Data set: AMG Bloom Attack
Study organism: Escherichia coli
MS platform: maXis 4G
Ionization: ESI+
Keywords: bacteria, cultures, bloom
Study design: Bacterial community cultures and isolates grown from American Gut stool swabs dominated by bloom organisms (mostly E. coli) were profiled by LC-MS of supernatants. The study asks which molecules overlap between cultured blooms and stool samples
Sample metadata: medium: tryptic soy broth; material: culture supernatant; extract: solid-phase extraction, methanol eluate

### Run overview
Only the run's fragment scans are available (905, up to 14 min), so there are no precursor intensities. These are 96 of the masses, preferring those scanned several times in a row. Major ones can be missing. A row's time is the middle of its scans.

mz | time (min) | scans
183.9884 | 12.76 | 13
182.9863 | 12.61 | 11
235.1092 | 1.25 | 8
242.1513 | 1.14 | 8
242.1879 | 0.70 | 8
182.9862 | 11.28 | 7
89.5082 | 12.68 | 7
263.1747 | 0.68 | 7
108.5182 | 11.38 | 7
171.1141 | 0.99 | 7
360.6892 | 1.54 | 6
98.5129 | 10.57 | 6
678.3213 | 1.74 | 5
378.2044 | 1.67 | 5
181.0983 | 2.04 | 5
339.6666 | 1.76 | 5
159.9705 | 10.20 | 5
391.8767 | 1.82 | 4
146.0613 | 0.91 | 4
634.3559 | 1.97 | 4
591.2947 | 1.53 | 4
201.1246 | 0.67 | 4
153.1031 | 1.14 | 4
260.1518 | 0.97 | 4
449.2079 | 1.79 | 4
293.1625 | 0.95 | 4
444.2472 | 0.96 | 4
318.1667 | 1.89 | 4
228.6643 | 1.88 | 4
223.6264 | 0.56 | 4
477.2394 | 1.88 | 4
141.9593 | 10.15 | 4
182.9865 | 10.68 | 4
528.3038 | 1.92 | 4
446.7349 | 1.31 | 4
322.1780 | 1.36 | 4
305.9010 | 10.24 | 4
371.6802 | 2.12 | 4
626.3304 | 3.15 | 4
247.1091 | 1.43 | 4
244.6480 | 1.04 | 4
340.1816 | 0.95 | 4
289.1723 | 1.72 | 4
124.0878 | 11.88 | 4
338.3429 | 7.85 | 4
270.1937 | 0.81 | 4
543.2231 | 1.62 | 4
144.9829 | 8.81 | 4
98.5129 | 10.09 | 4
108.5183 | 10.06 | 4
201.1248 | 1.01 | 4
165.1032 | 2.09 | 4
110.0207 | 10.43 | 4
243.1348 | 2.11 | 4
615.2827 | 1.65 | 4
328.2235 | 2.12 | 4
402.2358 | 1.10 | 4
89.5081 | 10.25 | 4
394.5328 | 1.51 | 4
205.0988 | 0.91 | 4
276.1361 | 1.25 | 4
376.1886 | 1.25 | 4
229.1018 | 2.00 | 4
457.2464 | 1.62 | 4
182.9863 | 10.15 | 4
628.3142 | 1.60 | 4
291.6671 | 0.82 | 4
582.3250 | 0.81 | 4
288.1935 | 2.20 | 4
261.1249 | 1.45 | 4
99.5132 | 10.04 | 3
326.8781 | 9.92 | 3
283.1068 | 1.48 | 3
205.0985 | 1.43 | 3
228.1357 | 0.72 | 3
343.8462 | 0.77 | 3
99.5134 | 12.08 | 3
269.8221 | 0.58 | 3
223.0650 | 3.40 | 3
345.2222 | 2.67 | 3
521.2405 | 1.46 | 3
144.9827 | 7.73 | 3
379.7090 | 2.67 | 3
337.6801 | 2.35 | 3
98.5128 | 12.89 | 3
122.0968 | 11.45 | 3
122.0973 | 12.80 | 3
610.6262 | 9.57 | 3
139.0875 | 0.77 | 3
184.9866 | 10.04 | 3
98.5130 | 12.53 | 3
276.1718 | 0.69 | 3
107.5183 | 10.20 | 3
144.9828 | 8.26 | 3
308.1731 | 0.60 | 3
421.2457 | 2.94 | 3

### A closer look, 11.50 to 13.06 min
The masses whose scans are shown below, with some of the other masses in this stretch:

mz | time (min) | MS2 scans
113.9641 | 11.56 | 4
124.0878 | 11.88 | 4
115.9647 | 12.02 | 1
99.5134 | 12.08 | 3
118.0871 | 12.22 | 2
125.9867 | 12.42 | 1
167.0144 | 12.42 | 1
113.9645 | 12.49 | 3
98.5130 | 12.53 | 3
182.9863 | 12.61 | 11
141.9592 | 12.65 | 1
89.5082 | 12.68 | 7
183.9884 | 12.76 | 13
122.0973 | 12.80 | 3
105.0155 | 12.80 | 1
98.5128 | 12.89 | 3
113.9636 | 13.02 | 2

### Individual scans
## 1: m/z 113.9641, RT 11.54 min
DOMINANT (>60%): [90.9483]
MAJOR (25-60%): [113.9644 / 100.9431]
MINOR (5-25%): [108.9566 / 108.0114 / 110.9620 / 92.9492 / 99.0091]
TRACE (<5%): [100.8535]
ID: Reads as iron adduct ion (FeC2H4NO+).

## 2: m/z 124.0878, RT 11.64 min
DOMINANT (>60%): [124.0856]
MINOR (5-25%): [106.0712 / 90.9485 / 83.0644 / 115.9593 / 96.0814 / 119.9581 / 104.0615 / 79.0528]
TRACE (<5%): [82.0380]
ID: Tentative composition C6H10N3+. This scan alone may not settle the call.

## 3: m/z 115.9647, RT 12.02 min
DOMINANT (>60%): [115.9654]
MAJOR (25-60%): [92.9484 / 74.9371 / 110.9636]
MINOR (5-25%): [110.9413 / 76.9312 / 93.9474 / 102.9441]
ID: Reads as inorganic or metal-containing ion.

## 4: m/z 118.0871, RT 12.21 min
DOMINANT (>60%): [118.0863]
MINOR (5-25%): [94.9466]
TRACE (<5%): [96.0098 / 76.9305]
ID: Ion formula C5H12NO2+; adduct and structure open.

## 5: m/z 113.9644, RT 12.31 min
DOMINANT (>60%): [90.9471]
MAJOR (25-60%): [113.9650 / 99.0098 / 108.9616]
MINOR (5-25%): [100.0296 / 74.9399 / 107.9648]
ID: Reads as iron adduct ion (FeC2H4NO+).

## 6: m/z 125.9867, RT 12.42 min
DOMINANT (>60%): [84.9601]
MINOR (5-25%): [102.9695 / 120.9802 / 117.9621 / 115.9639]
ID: Reads as calcium adduct ion (CaC3H4NO2+).

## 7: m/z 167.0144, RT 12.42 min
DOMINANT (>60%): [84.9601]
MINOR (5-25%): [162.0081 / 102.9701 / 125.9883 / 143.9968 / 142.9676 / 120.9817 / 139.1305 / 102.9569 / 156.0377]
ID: Reads as inorganic or metal-containing ion.

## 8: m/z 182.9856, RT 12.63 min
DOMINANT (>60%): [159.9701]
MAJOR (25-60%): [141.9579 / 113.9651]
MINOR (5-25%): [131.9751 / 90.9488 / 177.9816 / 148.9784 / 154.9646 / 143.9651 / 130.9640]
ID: Reads as inorganic or metal-containing ion.

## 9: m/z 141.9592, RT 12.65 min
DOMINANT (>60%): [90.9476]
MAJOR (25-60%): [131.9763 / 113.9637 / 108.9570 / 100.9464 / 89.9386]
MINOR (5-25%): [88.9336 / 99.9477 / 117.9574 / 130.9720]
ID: Reads as inorganic or metal-containing ion. This scan alone may not settle the call.

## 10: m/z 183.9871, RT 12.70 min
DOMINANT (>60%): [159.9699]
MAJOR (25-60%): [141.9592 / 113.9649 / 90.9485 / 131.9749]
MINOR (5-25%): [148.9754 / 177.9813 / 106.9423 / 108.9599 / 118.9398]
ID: Reads as inorganic or metal-containing ion.

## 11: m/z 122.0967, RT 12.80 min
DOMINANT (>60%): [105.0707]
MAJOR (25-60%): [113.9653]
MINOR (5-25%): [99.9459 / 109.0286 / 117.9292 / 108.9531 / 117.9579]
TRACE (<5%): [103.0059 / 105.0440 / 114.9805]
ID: Ion formula C8H12N+; adduct and structure open. This scan alone may not settle the call.
Annotated peaks:
  m/z 105.0707 C8H9+

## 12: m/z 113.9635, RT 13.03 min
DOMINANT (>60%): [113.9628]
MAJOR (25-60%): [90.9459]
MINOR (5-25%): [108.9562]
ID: Reads as iron adduct ion (FeC2H4NO+). This scan alone may not settle the call.

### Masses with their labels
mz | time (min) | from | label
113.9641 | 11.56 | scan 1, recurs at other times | probably an iron adduct ion (perhaps background, or a peak's tail)
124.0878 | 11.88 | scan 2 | tentatively C6H10N3+
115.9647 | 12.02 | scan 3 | probably an inorganic or metal-containing ion
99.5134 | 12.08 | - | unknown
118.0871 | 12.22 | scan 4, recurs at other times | probably C5H12NO2+ (perhaps background, or a peak's tail)
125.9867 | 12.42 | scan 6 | probably a calcium adduct ion
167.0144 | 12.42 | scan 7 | probably an inorganic or metal-containing ion
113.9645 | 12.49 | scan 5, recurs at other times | probably an iron adduct ion (perhaps background, or a peak's tail)
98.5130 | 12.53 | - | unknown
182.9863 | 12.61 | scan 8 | probably an inorganic or metal-containing ion
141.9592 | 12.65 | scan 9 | probably an inorganic or metal-containing ion
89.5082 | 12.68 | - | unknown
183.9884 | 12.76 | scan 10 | probably an inorganic or metal-containing ion
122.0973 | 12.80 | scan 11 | probably C8H12N+
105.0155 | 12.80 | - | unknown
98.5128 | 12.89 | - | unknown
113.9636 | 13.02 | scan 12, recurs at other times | probably an iron adduct ion (perhaps background, or a peak's tail)